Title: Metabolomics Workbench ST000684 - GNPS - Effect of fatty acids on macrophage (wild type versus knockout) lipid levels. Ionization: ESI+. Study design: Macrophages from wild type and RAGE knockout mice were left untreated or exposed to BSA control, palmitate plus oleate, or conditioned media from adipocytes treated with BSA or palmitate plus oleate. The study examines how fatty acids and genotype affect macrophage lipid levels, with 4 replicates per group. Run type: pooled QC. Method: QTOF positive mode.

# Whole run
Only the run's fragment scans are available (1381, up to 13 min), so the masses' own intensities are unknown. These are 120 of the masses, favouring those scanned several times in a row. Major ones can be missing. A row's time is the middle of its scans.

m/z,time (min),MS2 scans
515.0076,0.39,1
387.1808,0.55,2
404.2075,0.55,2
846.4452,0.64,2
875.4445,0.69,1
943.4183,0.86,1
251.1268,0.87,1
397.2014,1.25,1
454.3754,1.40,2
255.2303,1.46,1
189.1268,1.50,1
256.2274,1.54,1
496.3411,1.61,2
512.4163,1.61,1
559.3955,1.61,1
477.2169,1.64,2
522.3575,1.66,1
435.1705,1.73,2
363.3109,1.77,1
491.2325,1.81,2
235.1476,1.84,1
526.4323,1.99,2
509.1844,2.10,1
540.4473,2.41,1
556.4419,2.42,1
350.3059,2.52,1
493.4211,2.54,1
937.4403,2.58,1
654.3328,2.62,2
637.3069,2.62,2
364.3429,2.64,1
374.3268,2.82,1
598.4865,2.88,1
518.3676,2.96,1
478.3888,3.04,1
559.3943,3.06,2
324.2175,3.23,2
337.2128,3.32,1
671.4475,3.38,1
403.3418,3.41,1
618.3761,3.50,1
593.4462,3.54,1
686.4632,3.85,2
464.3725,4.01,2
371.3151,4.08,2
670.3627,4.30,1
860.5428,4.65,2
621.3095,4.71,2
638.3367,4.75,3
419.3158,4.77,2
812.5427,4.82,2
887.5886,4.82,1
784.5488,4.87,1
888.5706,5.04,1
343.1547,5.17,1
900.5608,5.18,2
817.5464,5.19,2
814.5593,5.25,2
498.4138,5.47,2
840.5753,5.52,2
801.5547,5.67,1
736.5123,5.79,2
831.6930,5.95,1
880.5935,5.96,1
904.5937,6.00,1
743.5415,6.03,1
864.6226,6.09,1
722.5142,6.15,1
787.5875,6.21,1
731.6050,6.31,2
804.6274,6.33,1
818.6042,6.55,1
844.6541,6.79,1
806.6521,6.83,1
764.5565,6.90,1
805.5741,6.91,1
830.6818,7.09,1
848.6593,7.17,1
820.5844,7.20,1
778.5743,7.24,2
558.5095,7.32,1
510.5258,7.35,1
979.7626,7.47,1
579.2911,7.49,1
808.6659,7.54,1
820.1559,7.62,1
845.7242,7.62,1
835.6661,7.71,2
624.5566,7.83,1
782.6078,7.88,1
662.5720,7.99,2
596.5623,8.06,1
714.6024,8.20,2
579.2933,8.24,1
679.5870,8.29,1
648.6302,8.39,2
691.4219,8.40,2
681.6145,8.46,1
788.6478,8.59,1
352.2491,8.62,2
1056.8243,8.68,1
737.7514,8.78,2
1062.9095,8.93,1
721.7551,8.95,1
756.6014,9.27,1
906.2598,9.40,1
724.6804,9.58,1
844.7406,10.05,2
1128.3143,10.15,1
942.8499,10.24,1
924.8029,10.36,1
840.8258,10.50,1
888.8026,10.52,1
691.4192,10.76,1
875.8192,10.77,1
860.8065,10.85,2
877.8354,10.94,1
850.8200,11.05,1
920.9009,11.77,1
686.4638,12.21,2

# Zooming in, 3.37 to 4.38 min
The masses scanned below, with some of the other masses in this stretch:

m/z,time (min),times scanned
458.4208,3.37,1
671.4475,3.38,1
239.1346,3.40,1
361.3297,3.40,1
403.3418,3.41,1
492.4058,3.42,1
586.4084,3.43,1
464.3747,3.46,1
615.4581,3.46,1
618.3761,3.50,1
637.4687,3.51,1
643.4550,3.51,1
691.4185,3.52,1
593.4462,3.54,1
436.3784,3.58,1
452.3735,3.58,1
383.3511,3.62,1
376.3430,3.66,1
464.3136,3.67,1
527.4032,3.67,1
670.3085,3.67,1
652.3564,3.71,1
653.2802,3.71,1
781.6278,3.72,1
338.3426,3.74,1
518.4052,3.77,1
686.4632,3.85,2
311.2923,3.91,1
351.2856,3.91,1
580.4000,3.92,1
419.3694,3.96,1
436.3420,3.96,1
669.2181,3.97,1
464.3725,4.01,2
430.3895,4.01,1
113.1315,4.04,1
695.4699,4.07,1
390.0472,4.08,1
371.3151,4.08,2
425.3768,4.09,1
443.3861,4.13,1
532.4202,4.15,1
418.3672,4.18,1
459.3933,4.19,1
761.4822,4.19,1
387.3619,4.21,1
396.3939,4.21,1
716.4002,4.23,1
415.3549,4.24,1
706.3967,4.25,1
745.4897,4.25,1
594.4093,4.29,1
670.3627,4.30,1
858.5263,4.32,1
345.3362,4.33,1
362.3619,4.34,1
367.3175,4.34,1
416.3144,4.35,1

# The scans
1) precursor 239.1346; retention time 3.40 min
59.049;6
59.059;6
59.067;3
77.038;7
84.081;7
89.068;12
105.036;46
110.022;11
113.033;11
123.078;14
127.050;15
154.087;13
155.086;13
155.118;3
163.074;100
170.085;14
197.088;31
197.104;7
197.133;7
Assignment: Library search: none. No confident formula. Mass differences fit C3H6 to 197.088. Fragments with one fitting formula: 84.081 C5H10N+.

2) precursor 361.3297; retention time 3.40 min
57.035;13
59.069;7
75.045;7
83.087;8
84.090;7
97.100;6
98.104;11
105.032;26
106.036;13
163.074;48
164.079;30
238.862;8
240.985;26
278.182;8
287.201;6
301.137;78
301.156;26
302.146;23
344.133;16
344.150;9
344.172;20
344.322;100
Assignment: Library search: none. No confident formula. Fragments with one fitting formula: 97.100 C7H13+, 75.045 C3H7O2+.

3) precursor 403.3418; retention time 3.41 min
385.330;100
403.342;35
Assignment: [M+H]+ of C23H46O5; a weak lead is [3-hydroxy-2,2-bis(hydroxymethyl)propyl] octadecanoate, CCCCCCCCCCCCCCCCCC(=O)OCC(CO)(CO)CO or something close to it. Likely class: Fatty Acyls.
Peak assignments:
- 385.330 C23H45O4+ (loss of H2O)
- 403.342 C23H47O5+ precursor
Candidates for C23H46O5 [M+H]+, with the chance of each:
- [3-hydroxy-2,2-bis(hydroxymethyl)propyl] octadecanoate, CCCCCCCCCCCCCCCCCC(=O)OCC(CO)(CO)CO 0.22
- CC(CCC(C(=O)OCC(CO)(CO)CO)C(C)CC(C)(C)C)CC(C)(C)C 0.06
- none of these 0.72

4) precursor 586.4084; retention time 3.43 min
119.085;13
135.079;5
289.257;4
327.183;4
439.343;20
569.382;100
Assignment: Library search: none. No confident formula. Mass differences fit NH3 to 569.382. Fragments with one fitting formula: 119.085 C9H11+.

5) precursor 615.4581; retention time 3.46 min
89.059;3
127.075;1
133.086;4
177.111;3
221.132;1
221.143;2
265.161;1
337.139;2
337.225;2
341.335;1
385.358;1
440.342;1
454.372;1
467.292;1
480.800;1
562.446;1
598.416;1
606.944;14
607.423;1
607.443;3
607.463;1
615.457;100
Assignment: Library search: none. No confident formula. Fragments with one fitting formula: 133.086 C6H13O3+, 89.059 C4H9O2+. Often a marker: 133.086 (polyethylene glycol unit), 89.059 (polyethylene glycol unit); isomers are possible.

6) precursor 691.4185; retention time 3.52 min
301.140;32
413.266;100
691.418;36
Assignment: Ion formula C40H60NaO8+; adduct and structure open.
Peak assignments:
- 301.140 C16H22NaO4+
- 691.418 C40H60NaO8+ precursor

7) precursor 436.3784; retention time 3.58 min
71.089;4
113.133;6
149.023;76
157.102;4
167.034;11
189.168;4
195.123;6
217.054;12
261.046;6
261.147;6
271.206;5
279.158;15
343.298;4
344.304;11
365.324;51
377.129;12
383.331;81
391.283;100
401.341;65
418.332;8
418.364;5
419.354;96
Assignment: Tentative composition C27H50NO3+. This scan alone may not settle the call.

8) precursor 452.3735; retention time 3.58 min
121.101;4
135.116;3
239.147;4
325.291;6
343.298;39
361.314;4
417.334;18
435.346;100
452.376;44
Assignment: Ion formula C27H50NO4+; adduct and structure open. Likely class: Glycerolipids.
Peak assignments:
- 121.101 C9H13+
- 343.298 C24H39O+
- 417.334 C27H45O3+ (loss of H2O + NH3)
- 435.346 C27H47O4+ (loss of NH3)
- 452.376 C27H50NO4+ precursor

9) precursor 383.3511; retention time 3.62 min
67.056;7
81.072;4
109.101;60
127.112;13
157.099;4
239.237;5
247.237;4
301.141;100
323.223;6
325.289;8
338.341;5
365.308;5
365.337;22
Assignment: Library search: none. No confident formula. Fragments with one fitting formula: 127.112 C8H15O+, 109.101 C8H13+.

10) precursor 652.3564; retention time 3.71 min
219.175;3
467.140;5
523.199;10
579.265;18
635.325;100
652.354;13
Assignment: Tentative composition C34H56NO7P2+.
Peak assignments:
- 467.140 C22H29O7P2+ (loss of C12H27N)
- 523.199 C26H37O7P2+ (loss of C8H19N)
- 579.265 C30H45O7P2+ (loss of C4H11N)
- 635.325 C34H53O7P2+ (loss of NH3)
- 652.354 C34H56NO7P2+ precursor

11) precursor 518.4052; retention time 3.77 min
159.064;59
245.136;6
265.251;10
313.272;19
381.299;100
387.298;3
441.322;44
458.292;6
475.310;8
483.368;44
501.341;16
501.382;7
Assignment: Tentative composition C28H56NO7+.
Peak assignments:
- 159.064 C7H11O4+
- 265.251 C18H33O+
- 313.272 C19H37O3+
- 441.322 C25H45O6+
- 483.368 C28H51O6+ (loss of H2O + NH3)

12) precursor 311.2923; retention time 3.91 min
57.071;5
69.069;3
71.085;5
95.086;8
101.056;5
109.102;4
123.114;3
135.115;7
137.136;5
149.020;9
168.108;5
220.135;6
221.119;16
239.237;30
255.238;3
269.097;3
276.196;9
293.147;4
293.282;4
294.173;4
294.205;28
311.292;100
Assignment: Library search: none. No confident formula. Mass differences fit H2O to 293.282. Fragments with one fitting formula: 109.102 C8H13+, 95.086 C7H11+, 71.085 C5H11+.

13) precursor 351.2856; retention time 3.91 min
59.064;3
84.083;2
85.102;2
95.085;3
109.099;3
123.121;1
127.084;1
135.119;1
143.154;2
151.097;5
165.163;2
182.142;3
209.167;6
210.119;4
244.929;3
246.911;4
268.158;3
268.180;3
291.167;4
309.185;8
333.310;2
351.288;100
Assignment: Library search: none. No confident formula. Fragments with one fitting formula: 143.154 C8H19N2+, 85.102 C6H13+.

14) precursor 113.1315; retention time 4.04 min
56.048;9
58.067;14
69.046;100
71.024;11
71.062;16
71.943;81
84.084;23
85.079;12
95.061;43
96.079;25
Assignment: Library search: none. No confident formula.

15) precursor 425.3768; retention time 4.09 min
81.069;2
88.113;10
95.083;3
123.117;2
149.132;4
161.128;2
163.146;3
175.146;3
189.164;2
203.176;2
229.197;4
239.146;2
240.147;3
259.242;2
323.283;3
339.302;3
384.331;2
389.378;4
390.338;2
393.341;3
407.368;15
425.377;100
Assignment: Ion formula C30H49O+; adduct and structure open.

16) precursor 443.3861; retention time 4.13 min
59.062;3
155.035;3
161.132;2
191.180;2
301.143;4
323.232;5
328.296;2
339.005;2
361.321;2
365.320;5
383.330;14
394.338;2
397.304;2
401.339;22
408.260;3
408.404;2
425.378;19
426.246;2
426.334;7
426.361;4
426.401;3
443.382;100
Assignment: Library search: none. Tentative formulas, best first: C30H51O2+, score 0.50. Assuming C30H51O2+: assigned ions: 425.378 C30H49O+, 401.339 C27H45O2+, 383.330 C27H43O+, 365.320 C27H41+, 191.180 C14H23+, 161.132 C12H17+. Mass differences fit C3H6 to 401.339.

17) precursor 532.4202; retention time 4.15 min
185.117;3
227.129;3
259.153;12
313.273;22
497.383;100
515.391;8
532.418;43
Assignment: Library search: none. Tentative formulas, best first: C29H58NO7+, score 0.90. Top candidate: [M+NH4]+ of C29H54O7. Assuming C29H58NO7+: assigned product ions: 515.391 C29H55O7+, 497.383 C29H53O6+, 313.273 C19H37O3+, 259.153 C13H23O5+. Mass differences fit H2O + NH3 to 497.383.

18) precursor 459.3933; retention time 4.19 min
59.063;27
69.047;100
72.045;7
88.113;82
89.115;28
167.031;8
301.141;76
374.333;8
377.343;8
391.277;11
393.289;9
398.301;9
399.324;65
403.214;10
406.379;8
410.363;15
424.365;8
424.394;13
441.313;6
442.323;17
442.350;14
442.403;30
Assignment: Tentative composition C29H51N2O2+. This ion alone may not settle the call.

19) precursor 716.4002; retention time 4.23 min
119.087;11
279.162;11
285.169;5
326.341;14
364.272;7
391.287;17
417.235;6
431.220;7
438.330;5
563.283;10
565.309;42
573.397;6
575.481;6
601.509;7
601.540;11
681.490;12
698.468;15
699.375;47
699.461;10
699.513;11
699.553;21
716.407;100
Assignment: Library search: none. No confident formula. Mass differences fit NH3 to 699.375.

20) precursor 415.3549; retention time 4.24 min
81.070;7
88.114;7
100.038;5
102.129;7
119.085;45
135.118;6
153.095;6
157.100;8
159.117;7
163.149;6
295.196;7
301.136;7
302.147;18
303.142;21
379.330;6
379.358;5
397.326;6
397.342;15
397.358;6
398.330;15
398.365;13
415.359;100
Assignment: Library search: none. No confident formula. Fragments with one fitting formula: 163.149 C12H19+, 159.117 C12H15+, 157.100 C12H13+, 135.118 C10H15+, 119.085 C9H11+, 81.070 C6H9+.

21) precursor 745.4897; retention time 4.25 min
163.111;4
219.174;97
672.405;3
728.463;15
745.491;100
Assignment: Tentatively CC(C)(C)c1cc(Cn2c(=O)n(Cc3cc(C(C)(C)C)c(O)c(C(C)(C)C)c3)c(=O)n(Cc3cc(C(C)(C)C)c(O)c(C(C)(C)C)c3)c2=O)ccc1O (C44H61N3O6, [M+NH4]+). Likely class: Benzene and substituted derivatives.
Peak assignments:
- 219.174 C15H23O+
- 728.463 C44H62N3O6+ (loss of NH3)
- 745.491 C44H65N4O6+ precursor
Candidates for C44H61N3O6 [M+NH4]+, with the chance of each:
- CC(C)(C)c1cc(Cn2c(=O)n(Cc3cc(C(C)(C)C)c(O)c(C(C)(C)C)c3)c(=O)n(Cc3cc(C(C)(C)C)c(O)c(C(C)(C)C)c3)c2=O)ccc1O 0.67
- none of these 0.33

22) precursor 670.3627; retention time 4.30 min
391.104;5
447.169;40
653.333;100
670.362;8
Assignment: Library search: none. Tentative formulas, best first: C34H56NO10S+, score 0.43; C41H47F3N3O2+, score 0.09. Mass differences fit NH3 to 653.333.

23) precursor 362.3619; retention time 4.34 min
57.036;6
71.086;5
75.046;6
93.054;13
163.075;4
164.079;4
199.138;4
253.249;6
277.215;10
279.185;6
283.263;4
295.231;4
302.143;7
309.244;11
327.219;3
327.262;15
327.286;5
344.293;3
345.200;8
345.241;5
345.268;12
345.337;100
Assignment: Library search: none. No confident formula. Fragments with one fitting formula: 93.054 C3H9O3+, 71.086 C5H11+.

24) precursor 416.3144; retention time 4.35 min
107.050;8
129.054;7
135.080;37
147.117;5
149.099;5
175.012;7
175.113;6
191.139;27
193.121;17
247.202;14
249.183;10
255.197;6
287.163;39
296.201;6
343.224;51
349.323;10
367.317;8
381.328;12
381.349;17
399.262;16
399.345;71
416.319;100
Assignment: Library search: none. No confident formula. Fragments with one fitting formula: 147.117 C11H15+, 107.050 C7H7O+.

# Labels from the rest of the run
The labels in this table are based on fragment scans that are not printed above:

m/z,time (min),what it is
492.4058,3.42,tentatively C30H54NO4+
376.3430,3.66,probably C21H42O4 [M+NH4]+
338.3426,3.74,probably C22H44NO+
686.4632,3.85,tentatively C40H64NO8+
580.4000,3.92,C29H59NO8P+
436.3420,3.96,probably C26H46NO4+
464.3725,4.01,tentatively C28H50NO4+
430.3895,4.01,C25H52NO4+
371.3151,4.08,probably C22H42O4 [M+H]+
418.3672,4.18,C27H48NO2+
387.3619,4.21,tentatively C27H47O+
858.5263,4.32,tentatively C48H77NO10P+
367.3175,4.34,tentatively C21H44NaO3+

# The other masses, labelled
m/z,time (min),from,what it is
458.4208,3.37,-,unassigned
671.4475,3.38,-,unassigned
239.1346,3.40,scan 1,unassigned
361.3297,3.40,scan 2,unassigned
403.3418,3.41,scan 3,"tentatively [3-hydroxy-2,2-bis(hydroxymethyl)propyl] octadecanoate or an isomer, C23H46O5 [M+H]+, usually a lab contaminant"
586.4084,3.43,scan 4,unassigned
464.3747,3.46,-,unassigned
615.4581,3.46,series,"likely an ethoxylated polymer, in a series 44.026 Da apart in neutral mass"
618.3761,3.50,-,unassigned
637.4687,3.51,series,"likely an ethoxylated polymer, in a series 44.026 Da apart in neutral mass"
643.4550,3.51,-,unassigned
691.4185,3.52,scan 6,C40H60NaO8+
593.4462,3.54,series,"likely an ethoxylated polymer, in a series 44.026 Da apart in neutral mass"
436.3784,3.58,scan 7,tentatively C27H50NO3+
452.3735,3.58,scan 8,C27H50NO4+
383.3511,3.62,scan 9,unassigned
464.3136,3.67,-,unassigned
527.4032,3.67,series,"likely an ethoxylated polymer, in a series 44.026 Da apart in neutral mass"
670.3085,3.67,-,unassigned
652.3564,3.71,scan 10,tentatively C34H56NO7P2+
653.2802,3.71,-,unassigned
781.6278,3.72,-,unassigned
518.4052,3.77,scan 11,tentatively C28H56NO7+
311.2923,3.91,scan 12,unassigned
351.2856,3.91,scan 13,unassigned
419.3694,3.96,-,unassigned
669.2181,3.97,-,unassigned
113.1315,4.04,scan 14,unassigned
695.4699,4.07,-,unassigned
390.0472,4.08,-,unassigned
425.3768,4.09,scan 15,probably C30H49O+
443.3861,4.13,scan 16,unassigned
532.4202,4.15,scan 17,unassigned
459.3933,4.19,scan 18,tentatively C29H51N2O2+
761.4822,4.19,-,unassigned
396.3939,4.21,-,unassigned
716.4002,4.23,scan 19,unassigned
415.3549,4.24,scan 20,unassigned
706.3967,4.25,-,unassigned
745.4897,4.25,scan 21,"tentatively CC(C)(C)c1cc(Cn2c(=O)n(Cc3cc(C(C)(C)C)c(O)c(C(C)(C)C)c3)c(=O)n(Cc3cc(C(C)(C)C)c(O)c(C(C)(C)C)c3)c2=O)ccc1O, C44H61N3O6 [M+NH4]+, usually a lab contaminant"
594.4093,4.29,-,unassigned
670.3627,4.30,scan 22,unassigned
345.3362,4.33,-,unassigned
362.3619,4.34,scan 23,unassigned
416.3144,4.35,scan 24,unassigned